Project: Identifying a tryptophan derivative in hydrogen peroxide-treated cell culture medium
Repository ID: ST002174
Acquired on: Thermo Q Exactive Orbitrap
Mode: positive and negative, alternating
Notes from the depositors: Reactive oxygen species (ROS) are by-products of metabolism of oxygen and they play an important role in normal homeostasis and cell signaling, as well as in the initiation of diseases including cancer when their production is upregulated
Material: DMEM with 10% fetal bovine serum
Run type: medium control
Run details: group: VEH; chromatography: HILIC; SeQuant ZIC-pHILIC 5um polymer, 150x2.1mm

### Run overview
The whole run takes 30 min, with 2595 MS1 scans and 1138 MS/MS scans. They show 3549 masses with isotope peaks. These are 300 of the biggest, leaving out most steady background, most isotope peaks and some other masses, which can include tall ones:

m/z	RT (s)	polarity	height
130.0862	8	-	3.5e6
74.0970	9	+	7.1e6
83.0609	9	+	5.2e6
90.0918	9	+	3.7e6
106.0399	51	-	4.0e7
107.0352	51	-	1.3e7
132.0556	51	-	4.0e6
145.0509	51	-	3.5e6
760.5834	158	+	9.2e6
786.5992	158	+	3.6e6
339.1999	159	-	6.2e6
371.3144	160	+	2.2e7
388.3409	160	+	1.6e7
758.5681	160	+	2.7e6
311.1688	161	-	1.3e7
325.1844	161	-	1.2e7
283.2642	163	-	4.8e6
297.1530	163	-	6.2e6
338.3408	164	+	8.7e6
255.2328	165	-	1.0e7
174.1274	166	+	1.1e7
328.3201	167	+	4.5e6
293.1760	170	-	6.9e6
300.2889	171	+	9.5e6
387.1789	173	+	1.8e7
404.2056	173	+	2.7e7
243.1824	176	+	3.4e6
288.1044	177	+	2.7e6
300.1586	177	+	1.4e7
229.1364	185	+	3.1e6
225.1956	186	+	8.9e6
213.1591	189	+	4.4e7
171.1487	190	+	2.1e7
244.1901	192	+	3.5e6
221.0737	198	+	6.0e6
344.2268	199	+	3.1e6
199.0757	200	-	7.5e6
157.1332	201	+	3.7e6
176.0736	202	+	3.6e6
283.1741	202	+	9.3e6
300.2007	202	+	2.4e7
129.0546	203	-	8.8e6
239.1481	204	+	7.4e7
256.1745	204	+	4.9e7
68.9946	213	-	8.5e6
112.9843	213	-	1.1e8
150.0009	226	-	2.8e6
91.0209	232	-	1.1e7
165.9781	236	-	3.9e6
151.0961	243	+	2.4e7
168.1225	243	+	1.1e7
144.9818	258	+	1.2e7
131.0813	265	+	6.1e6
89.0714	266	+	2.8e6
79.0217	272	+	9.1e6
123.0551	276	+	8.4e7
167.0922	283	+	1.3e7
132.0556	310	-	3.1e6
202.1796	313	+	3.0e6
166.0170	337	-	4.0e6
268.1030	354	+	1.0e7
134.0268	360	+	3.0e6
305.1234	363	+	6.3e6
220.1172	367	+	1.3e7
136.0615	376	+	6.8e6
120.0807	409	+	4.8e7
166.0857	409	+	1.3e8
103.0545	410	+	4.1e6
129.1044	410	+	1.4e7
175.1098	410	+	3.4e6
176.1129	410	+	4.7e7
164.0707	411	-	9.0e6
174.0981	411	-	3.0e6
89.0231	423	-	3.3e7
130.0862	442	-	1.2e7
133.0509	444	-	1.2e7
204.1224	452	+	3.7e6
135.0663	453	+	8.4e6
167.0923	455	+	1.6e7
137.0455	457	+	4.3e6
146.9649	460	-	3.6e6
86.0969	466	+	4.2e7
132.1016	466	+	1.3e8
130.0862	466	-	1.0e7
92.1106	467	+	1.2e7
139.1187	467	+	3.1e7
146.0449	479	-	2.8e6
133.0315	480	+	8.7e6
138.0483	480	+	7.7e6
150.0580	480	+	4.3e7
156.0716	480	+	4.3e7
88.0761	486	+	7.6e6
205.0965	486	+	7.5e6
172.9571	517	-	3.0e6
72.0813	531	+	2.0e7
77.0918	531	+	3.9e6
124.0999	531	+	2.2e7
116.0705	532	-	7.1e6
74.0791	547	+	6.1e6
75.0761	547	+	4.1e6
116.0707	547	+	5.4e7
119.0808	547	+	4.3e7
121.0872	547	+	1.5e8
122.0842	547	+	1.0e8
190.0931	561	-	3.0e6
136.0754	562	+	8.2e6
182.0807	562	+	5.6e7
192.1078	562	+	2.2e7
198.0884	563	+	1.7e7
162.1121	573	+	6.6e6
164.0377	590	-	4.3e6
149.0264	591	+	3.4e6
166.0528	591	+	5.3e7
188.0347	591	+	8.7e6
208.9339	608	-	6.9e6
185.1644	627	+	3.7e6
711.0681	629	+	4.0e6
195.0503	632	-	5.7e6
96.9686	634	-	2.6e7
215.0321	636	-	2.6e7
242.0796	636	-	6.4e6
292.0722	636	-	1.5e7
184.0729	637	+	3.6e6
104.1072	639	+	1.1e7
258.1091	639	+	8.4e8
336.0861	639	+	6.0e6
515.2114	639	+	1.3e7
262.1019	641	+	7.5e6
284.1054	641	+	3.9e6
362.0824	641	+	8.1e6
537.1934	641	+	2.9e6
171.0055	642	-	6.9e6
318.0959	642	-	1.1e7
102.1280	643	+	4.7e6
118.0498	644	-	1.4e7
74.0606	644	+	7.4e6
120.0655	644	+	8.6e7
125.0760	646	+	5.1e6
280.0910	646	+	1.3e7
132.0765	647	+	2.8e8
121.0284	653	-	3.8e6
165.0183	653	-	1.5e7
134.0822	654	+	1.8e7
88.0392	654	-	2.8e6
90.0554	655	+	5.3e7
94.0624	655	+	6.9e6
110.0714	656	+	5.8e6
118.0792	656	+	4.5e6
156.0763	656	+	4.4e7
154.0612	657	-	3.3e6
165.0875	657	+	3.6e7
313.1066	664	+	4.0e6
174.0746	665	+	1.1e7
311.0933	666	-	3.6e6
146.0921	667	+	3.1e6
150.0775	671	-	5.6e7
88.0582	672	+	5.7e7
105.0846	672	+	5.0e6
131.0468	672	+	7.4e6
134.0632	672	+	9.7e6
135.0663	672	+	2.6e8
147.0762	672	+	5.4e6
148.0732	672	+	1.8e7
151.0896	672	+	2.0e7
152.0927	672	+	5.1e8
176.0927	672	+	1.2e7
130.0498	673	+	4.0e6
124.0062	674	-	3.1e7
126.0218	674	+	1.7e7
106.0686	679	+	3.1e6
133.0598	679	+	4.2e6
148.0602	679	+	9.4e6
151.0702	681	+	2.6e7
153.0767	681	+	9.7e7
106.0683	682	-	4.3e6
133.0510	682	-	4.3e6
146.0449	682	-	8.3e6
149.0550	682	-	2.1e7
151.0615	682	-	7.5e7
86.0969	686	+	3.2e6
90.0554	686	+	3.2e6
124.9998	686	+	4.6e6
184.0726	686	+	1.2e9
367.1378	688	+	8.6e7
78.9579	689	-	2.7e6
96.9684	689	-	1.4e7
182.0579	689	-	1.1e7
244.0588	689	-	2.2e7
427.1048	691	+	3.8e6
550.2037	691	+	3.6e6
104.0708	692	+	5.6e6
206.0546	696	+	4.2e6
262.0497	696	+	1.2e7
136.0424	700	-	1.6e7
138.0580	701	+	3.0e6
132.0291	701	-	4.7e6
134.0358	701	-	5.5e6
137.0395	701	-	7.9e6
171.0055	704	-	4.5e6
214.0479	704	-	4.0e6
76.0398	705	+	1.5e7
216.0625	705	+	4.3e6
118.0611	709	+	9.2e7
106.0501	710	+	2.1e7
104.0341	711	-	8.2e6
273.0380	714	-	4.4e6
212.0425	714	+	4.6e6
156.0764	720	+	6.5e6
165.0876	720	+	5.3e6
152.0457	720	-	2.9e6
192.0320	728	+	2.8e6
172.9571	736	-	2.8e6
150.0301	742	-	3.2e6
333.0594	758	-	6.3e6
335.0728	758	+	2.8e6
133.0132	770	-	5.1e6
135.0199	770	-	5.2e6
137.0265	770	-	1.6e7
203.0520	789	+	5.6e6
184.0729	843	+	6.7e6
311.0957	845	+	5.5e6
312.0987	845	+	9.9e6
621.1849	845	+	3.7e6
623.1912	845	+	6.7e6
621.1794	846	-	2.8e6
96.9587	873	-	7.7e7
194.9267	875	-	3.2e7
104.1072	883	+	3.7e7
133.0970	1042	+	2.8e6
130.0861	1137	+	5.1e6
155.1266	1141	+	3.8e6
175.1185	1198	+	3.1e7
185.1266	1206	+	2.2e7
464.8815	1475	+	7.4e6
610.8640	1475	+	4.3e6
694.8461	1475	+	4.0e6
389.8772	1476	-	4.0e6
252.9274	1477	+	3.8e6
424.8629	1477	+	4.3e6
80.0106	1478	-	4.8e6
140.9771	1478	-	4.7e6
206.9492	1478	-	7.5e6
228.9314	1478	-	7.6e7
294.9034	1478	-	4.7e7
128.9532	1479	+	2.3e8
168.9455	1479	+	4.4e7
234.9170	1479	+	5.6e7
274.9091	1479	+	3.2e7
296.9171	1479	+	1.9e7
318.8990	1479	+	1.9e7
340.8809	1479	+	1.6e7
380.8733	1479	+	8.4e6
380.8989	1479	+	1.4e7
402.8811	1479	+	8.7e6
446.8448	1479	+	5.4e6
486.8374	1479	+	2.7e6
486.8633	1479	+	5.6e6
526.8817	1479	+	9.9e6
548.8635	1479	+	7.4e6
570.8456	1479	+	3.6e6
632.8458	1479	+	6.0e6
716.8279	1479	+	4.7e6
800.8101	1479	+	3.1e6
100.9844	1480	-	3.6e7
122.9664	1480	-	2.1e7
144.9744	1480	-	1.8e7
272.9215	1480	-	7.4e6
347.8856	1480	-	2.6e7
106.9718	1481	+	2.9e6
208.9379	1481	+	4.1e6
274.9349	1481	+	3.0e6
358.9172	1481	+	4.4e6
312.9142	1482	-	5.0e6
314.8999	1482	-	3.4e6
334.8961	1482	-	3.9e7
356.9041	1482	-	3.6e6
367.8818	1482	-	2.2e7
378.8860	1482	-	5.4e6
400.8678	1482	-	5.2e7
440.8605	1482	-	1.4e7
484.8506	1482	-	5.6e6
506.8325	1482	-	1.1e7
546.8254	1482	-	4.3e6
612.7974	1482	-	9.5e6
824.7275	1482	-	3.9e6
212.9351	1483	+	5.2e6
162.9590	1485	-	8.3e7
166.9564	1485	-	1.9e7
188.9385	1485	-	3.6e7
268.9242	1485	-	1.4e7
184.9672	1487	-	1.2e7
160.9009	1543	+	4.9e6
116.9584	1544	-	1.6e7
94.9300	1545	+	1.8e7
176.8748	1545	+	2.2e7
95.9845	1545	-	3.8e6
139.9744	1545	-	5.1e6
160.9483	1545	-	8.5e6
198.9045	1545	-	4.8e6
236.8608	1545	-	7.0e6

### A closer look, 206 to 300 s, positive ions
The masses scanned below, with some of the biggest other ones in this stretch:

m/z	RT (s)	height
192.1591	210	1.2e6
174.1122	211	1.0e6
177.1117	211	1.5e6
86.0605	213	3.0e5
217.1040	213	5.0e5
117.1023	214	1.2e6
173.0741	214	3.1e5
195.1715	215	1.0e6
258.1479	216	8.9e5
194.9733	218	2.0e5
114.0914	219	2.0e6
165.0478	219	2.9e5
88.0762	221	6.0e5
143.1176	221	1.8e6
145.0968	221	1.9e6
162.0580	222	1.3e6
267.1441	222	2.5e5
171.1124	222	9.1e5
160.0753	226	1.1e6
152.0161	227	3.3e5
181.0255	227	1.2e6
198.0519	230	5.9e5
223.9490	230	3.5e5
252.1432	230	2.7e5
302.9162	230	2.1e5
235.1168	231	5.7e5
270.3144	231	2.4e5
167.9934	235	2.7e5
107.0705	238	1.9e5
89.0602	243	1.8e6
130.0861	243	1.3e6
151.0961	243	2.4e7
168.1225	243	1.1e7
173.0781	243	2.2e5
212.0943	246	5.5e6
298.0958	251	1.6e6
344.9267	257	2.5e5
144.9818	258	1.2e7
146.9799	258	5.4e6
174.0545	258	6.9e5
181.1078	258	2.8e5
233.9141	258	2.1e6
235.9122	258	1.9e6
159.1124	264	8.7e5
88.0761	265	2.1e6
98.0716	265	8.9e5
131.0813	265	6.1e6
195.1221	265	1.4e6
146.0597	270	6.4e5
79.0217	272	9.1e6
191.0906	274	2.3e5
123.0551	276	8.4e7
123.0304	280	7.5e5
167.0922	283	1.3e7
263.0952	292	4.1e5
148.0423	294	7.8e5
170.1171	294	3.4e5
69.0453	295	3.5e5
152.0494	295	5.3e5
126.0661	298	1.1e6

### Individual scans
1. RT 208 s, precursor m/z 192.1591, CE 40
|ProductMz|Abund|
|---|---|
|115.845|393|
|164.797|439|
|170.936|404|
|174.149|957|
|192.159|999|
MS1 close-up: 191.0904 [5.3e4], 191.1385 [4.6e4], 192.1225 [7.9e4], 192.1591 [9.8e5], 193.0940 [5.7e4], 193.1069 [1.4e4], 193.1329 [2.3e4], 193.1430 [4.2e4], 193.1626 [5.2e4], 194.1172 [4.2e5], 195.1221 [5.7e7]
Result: C9H22NO3+; most likely C9H21NO3 as [M+H]+. No structure assigned.

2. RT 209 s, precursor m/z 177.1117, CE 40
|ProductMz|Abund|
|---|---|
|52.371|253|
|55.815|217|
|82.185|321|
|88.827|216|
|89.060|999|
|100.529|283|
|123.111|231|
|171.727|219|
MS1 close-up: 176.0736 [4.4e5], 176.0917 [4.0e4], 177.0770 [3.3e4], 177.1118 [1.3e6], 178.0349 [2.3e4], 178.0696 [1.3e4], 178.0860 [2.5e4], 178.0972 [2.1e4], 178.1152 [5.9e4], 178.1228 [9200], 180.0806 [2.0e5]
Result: The ion is C8H17O4+. This scan alone may not settle the call. Some main peaks are unassigned, so the spectrum may be mixed.

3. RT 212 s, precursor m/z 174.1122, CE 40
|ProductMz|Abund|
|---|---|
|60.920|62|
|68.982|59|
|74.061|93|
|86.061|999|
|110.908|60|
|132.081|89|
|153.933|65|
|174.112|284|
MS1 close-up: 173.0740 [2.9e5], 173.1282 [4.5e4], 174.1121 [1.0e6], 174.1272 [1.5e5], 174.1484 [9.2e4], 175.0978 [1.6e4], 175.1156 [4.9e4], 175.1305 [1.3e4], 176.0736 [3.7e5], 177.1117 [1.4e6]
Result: The ion is C8H16NO3+.
Peak assignments:
- m/z 174.112 C8H16NO3+ (precursor)
- m/z 86.061 C4H8NO+ (C4H8O2 lost)
- m/z 74.061 C3H8NO+

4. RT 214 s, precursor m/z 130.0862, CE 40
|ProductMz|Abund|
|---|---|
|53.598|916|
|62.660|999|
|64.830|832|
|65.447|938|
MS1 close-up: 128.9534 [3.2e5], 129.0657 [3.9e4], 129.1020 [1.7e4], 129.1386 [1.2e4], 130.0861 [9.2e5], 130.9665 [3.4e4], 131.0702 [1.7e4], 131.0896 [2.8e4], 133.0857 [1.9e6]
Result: The ion is C6H12NO2+. This scan alone may not settle the call. Some main peaks are unassigned, so the spectrum may be mixed.

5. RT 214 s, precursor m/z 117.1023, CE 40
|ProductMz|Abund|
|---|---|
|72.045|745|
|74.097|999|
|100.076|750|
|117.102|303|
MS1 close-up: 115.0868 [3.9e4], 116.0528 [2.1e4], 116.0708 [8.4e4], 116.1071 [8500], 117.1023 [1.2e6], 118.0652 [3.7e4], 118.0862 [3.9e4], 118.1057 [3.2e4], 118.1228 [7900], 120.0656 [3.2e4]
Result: [M+H]+ of C5H12N2O, probably 1,1-diethylurea, CCN(CC)C(N)=O.
Ranked candidates for C5H12N2O [M+H]+:
- 0.75 1,1-diethylurea, CCN(CC)C(N)=O
- 0.25 something else
Peak assignments:
- m/z 117.102 C5H13N2O+ (precursor)
- m/z 100.076 C5H10NO+ (NH3 lost)
- m/z 74.097 C4H12N+ (HNCO lost)
- m/z 72.045 C3H6NO+ (C2H7N lost)

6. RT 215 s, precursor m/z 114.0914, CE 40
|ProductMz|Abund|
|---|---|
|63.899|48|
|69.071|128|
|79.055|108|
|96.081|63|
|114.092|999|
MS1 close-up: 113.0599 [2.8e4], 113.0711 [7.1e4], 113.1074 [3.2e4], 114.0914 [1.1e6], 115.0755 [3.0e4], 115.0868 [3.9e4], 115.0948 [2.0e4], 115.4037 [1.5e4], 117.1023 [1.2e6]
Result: [M+H]+ of C6H11NO; best candidate, uncertain: Caprolactam, OC1=NCCCCC1.
Ranked candidates for C6H11NO [M+H]+:
- 0.58 Caprolactam, OC1=NCCCCC1
- 0.42 something else
Peak assignments:
- m/z 114.092 C6H12NO+ (precursor)
- m/z 96.081 C6H10N+ (H2O lost)
- m/z 79.055 C6H7+ (H2O + NH3 lost)
- m/z 69.071 C5H9+ (CH3NO lost)

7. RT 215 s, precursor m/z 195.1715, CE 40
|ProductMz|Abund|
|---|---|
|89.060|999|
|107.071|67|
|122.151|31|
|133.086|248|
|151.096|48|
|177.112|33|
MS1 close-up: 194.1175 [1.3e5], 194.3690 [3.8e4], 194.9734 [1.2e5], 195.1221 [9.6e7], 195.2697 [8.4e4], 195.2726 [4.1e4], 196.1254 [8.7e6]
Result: No annotation. The spectrum may be mixed.

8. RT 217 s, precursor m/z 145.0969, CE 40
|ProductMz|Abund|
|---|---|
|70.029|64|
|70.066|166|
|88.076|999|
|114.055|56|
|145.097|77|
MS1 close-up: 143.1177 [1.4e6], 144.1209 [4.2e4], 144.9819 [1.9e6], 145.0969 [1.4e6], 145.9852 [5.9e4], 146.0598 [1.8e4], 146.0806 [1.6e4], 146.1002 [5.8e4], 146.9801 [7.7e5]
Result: C6H13N2O2+; most likely C6H12N2O2 as [M+H]+. No structure assigned.
Peak assignments:
- m/z 145.097 C6H13N2O2+ (precursor)
- m/z 114.055 C5H8NO2+ (CH5N lost)
- m/z 88.076 C4H10NO+ (C2H3NO lost)
- m/z 70.066 C4H8N+ (C2H5NO2 lost)
- m/z 70.029 C3H4NO+ (C3H9NO lost)

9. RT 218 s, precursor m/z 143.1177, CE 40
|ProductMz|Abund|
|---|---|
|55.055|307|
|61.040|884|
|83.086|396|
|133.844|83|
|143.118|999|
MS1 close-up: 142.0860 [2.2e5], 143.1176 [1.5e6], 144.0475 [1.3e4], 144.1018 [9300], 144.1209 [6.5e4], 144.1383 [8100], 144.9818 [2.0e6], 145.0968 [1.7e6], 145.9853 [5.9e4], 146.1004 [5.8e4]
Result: C7H15N2O+; most likely C7H14N2O as [M+H]+. No structure assigned.
Ranked candidates for C7H14N2O [M+H]+:
- 0.23 cyclohexylurea, NC(=O)NC1CCCCC1
- 0.05 N-cyclohexyl-N-methylnitrous amide, CN(N=O)C1CCCCC1
- 0.03 N-(cyclohexylamino)formamide, O=CNNC1CCCCC1
- 0.69 something else
Peak assignments:
- m/z 143.118 C7H15N2O+ (precursor)
- m/z 83.086 C6H11+ (CH4N2O lost)
- m/z 55.055 C4H7+ (C3H8N2O lost)

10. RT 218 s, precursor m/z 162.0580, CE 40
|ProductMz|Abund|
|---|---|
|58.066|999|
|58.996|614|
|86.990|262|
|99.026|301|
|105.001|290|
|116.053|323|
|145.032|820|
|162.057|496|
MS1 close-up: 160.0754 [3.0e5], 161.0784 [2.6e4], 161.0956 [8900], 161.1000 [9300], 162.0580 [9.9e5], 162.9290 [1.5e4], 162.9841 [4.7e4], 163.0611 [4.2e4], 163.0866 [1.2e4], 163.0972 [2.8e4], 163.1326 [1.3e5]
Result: The ion is C6H12NO2S+.
Peak assignments:
- m/z 162.057 C6H12NO2S+ (precursor)
- m/z 145.032 C6H9O2S+ (NH3 lost)
- m/z 116.053 C5H10NS+ (CH2O2 lost)
- m/z 105.001 C3H5O2S+ (C3H7N lost)
- m/z 99.026 C5H7S+ (CH5NO2 lost)
- m/z 86.990 C3H3OS+ (C3H9NO lost)
- m/z 58.996 C2H3S+
- m/z 58.066 C3H8N+

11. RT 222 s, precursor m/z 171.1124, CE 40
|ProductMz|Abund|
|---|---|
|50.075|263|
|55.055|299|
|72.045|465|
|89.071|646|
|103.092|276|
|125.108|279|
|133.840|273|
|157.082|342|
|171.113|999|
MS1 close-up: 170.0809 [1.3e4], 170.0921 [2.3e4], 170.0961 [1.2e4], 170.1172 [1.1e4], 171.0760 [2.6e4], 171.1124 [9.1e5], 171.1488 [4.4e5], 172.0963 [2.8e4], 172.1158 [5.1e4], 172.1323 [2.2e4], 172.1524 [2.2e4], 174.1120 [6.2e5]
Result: The ion is C8H15N2O2+.
Ranked candidates for C8H14N2O2 [M+H]+:
- 0.22 2-methyl-5-propan-2-yl-2,5-dihydropyrazine-3,6-diol, CC1N=C(O)C(C(C)C)N=C1O
- 0.78 something else
Peak assignments:
- m/z 171.113 C8H15N2O2+ (precursor)
- m/z 125.108 C7H13N2+ (CH2O2 lost)
- m/z 89.071 C3H9N2O+ (C5H6O lost)
- m/z 72.045 C3H6NO+ (C5H9NO lost)
- m/z 55.055 C4H7+

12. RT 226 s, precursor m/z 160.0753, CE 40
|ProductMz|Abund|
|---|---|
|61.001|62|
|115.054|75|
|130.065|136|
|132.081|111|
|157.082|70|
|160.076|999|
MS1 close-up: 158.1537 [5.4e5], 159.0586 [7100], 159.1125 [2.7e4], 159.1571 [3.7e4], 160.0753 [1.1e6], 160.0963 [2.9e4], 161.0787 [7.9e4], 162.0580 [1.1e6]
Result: C10H10NO+; most likely C10H9NO as [M+H]+. No structure assigned.
Ranked candidates for C10H9NO [M+H]+:
- 0.31 quinolin-4-ylmethanol, OCc1ccnc2ccccc12
- 0.69 something else
Peak assignments:
- m/z 160.076 C10H10NO+ (precursor)
- m/z 132.081 C9H10N+ (CO lost)
- m/z 130.065 C9H8N+ (CH2O lost)
- m/z 115.054 C9H7+ (CH3NO lost)

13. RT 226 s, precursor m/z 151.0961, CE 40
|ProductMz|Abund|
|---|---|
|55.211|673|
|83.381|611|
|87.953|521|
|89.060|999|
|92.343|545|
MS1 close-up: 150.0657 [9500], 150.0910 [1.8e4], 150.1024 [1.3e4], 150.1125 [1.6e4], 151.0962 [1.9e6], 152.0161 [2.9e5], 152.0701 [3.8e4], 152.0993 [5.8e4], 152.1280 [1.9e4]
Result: The ion is C6H15O4+. This scan alone may not settle the call. Some main peaks are unassigned, so the spectrum may be mixed.

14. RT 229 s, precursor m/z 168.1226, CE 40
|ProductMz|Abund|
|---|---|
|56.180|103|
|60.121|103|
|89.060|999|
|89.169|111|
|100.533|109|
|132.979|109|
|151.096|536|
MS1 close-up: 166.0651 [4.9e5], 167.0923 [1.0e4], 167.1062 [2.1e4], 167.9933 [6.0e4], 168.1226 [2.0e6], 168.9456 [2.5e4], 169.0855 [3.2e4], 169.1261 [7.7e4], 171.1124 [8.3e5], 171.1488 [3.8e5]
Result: Appears at about the same time as scan 13, and together they fit one molecule, C6H14O4, as [M+H]+ there and [M+NH4]+ here. The ion is then C6H18NO4+.
Ranked candidates for C6H14O4 [M+NH4]+:
- 0.19 Triethylene glycol, OCCOCCOCCO
- 0.81 something else
Peak assignments:
- m/z 151.096 C6H15O4+ (NH3 lost)
- m/z 89.060 C4H9O2+

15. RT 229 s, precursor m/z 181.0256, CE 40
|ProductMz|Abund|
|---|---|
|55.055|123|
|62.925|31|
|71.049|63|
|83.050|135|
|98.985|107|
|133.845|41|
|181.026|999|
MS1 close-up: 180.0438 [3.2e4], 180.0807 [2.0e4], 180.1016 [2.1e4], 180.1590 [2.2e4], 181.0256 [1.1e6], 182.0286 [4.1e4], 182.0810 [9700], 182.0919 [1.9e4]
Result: The ion is C5H10O5P+.
Ranked candidates for C5H9O5P [M+H]+:
- 0.31 O=P12OCC(CO)(CO1)CO2
- 0.06 O=P1(O)OCC2(COC2)CO1 (in silico)
- 0.63 something else
Peak assignments:
- m/z 181.026 C5H10O5P+ (precursor)
- m/z 98.985 H4O4P+ (C5H6O lost)
- m/z 83.050 C5H7O+ (H3PO4 lost)
- m/z 71.049 C4H7O+
- m/z 55.055 C4H7+

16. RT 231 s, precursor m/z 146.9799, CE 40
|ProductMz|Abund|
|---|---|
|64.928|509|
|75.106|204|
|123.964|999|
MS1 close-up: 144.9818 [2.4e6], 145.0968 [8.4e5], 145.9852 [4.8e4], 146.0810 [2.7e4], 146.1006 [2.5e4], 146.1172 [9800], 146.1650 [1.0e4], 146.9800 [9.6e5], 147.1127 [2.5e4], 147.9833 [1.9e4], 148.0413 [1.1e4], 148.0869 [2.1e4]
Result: Reads as inorganic or metal-containing ion. This scan alone may not settle the call.

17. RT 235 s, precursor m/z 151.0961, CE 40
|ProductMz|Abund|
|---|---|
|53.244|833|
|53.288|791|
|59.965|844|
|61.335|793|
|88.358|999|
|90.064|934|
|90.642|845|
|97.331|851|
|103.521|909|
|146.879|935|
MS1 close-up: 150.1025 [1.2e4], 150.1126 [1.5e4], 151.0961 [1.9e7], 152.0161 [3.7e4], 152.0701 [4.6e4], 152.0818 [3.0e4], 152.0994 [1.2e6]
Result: The ion is C6H15O4+. Some main peaks are unassigned, so the spectrum may be mixed.

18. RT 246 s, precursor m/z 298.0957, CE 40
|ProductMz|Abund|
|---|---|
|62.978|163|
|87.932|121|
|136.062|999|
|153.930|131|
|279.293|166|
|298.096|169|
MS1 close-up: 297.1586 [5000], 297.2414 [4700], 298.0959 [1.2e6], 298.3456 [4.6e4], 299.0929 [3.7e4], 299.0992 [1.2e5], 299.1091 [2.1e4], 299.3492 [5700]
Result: Tentative composition C11H16N5O3S+.
Ranked candidates for C11H15N5O3S [M+H]+:
- 0.27 5'-methylthioadenosine, CSCC1OC(n2cnc3c(N)ncnc32)C(O)C1O
- 0.73 something else
Peak assignments:
- m/z 298.096 C11H16N5O3S+ (precursor)
- m/z 136.062 C5H6N5+

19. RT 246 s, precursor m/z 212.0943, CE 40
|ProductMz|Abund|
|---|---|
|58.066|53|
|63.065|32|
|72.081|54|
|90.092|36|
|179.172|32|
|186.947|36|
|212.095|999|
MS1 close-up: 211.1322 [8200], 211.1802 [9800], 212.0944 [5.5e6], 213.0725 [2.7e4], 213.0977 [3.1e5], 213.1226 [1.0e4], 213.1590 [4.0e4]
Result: [M+H]+ of C7H17NO4S; best candidate, uncertain: C[N+](C)(CCO)CCCS(=O)(=O)[O-].
Ranked candidates for C7H17NO4S [M+H]+:
- 0.59 C[N+](C)(CCO)CCCS(=O)(=O)[O-]
- 0.41 something else
Peak assignments:
- m/z 212.095 C7H18NO4S+ (precursor)
- m/z 90.092 C4H12NO+
- m/z 72.081 C4H10N+
- m/z 58.066 C3H8N+

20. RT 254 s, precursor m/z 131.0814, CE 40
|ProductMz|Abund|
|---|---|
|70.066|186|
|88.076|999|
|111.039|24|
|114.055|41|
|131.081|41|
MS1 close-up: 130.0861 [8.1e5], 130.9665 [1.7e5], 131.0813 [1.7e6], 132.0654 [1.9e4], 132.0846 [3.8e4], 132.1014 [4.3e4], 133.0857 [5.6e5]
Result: [M+H]+ of C5H10N2O2, probably morpholine-4-carboxamide, NC(=O)N1CCOCC1.
Ranked candidates for C5H10N2O2 [M+H]+:
- 0.72 morpholine-4-carboxamide, NC(=O)N1CCOCC1
- 0.28 something else
Peak assignments:
- m/z 131.081 C5H11N2O2+ (precursor)
- m/z 114.055 C5H8NO2+ (NH3 lost)
- m/z 88.076 C4H10NO+ (HNCO lost)
- m/z 70.066 C4H8N+ (CH3NO2 lost)

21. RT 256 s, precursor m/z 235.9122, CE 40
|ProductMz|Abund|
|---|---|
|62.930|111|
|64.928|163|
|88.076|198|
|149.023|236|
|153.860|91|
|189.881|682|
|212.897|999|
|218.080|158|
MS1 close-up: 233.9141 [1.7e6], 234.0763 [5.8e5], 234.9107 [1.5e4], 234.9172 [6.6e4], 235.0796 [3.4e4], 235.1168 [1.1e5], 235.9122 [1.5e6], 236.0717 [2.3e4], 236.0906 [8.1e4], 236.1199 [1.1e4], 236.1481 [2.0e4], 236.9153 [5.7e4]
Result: Reads as inorganic or metal-containing ion.

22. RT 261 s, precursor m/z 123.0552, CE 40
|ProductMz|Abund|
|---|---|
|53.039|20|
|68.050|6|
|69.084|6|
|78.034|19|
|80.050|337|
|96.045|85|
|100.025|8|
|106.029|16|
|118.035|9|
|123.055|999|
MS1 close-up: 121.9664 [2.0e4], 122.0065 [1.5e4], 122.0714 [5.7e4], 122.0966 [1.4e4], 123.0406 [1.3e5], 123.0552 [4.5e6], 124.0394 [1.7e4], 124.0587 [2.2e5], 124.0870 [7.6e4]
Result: [M+H]+ of Nicotinamide (C6H6N2O); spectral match. NC(=O)c1cccnc1.
Peak assignments:
- m/z 123.055 C6H7N2O+ (precursor)
- m/z 106.029 C6H4NO+ (NH3 lost)
- m/z 96.045 C5H6NO+ (HCN lost)
- m/z 80.050 C5H6N+ (HNCO lost)
- m/z 78.034 C5H4N+ (CH3NO lost)
- m/z 68.050 C4H6N+ (C2HNO lost)
- m/z 53.039 C4H5+ (C2H2N2O lost)

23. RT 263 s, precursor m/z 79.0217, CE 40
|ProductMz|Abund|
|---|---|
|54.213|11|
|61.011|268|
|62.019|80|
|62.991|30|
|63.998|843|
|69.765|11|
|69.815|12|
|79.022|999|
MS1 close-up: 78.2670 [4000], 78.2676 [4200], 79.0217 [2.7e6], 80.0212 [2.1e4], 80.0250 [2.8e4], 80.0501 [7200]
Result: Tentative composition C2H7OS+.
Ranked candidates for C2H6OS [M+H]+:
- 0.41 Dimethyl sulfoxide, C[S+](C)[O-]
- 0.04 2-Mercaptoethanol, OCCS
- 0.55 something else
Peak assignments:
- m/z 79.022 C2H7OS+ (precursor)
- m/z 61.011 C2H5S+ (H2O lost)

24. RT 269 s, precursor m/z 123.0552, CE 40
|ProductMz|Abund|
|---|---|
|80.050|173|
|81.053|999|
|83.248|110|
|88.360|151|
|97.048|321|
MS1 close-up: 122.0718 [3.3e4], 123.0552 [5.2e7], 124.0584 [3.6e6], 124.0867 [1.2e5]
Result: Tentative composition C6H7N2O+. Some main peaks are unassigned, so the spectrum may be mixed.

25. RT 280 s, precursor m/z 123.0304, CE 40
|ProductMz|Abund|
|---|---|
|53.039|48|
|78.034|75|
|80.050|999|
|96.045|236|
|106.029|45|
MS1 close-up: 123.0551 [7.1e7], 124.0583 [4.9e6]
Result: Unknown. The spectrum may be mixed.

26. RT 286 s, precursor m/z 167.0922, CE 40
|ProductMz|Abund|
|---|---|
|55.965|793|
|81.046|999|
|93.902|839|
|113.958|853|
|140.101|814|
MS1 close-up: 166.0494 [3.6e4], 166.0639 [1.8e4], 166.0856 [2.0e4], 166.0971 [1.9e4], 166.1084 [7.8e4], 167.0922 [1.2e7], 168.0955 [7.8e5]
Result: Tentative composition C7H11N4O+. This ion alone may not settle the call. Some main peaks are unassigned, so the spectrum may be mixed.

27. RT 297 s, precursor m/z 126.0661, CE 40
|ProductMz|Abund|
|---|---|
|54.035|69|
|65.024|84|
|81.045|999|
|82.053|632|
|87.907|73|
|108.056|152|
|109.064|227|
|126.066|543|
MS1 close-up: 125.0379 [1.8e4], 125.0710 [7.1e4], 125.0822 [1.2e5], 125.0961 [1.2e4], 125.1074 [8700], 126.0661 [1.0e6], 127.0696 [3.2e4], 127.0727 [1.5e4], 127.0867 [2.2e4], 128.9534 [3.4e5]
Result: [M+H]+ of C5H7N3O; best candidate, uncertain: (NE)-N-[2-(1H-imidazol-5-yl)ethylidene]hydroxylamine, ON=CCc1cnc[nH]1.
Ranked candidates for C5H7N3O [M+H]+:
- 0.56 (NE)-N-[2-(1H-imidazol-5-yl)ethylidene]hydroxylamine, ON=CCc1cnc[nH]1
- 0.44 something else
Peak assignments:
- m/z 126.066 C5H8N3O+ (precursor)
- m/z 109.064 C5H7N3+•
- m/z 108.056 C5H6N3+ (H2O lost)
- m/z 81.045 C4H5N2+ (CH3NO lost)
- m/z 54.035 C3H4N+ (C2H4N2O lost)

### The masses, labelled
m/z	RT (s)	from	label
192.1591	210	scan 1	probably C9H21NO3 [M+H]+
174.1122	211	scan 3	C8H16NO3+
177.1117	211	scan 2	probably C8H17O4+ (the spectrum may be mixed)
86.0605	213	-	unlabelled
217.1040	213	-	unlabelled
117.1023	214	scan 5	likely 1,1-diethylurea, C5H12N2O [M+H]+, usually a lab contaminant
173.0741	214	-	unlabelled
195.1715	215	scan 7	unlabelled
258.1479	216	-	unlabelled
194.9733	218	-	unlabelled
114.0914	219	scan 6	tentatively Caprolactam, C6H11NO [M+H]+, usually a lab contaminant
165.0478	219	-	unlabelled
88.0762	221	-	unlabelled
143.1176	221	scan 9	probably C7H14N2O [M+H]+
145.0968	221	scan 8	probably C6H12N2O2 [M+H]+
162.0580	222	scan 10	C6H12NO2S+
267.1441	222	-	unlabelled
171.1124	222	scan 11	C8H15N2O2+
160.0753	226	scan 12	probably C10H9NO [M+H]+
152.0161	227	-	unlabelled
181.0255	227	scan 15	C5H10O5P+
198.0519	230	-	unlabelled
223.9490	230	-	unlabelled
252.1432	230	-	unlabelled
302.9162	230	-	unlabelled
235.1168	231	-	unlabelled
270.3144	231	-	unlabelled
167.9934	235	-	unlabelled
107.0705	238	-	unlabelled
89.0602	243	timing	probably an in-source fragment of the molecule that gives 151.0961 (C6H14O4), in a PEG-type series, so probably a contaminant
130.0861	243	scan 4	probably C6H12NO2+ (the spectrum may be mixed)
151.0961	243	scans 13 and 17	probably C6H15O4+ (the spectrum may be mixed), which with 173.0781, 168.1225 and 89.0602 fits [M+H]+ of C6H14O4, in a PEG-type series, so probably a contaminant
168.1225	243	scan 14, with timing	probably [M+NH4]+ of the molecule that gives 151.0961 (C6H14O4), in a PEG-type series, so probably a contaminant
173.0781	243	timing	probably [M+Na]+ of the molecule that gives 151.0961 (C6H14O4), in a PEG-type series, so probably a contaminant
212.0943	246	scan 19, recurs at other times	tentatively C[N+](C)(CCO)CCCS(=O)(=O)[O-], C7H17NO4S [M+H]+, usually a lab contaminant (perhaps background, or a peak's tail)
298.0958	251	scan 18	tentatively C11H16N5O3S+
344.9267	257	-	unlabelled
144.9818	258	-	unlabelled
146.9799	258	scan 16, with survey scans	probably an isotope peak of 144.9818
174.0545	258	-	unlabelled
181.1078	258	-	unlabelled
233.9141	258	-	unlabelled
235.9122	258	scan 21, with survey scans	probably an isotope peak of 233.9141
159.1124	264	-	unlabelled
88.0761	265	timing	probably an in-source fragment of the molecule that gives 131.0813 (likely morpholine-4-carboxamide)
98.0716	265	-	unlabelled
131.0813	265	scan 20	likely morpholine-4-carboxamide, C5H10N2O2 [M+H]+
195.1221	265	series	probably a PEG-type polymer or detergent, in a series 44.026 Da apart in neutral mass
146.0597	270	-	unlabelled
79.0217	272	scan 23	tentatively C2H7OS+
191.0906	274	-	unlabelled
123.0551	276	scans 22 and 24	putatively Nicotinamide, C6H6N2O [M+H]+
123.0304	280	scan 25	unlabelled
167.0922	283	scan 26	tentatively C7H11N4O+ (the spectrum may be mixed)
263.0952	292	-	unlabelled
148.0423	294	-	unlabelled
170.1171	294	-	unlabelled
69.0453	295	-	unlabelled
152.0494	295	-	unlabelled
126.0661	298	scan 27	tentatively (NE)-N-[2-(1H-imidazol-5-yl)ethylidene]hydroxylamine, C5H7N3O [M+H]+

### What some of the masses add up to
- At 243 s, 4 masses probably come from one molecule, C6H14O4, in a PEG-type series, so probably a contaminant: 151.0961 [M+H]+, 173.0781 [M+Na]+, 168.1225 [M+NH4]+ and 89.0602 fragment.
- At 265 s, 2 masses probably come from one molecule, likely morpholine-4-carboxamide (C5H10N2O2): 131.0813 [M+H]+ and 88.0761 fragment.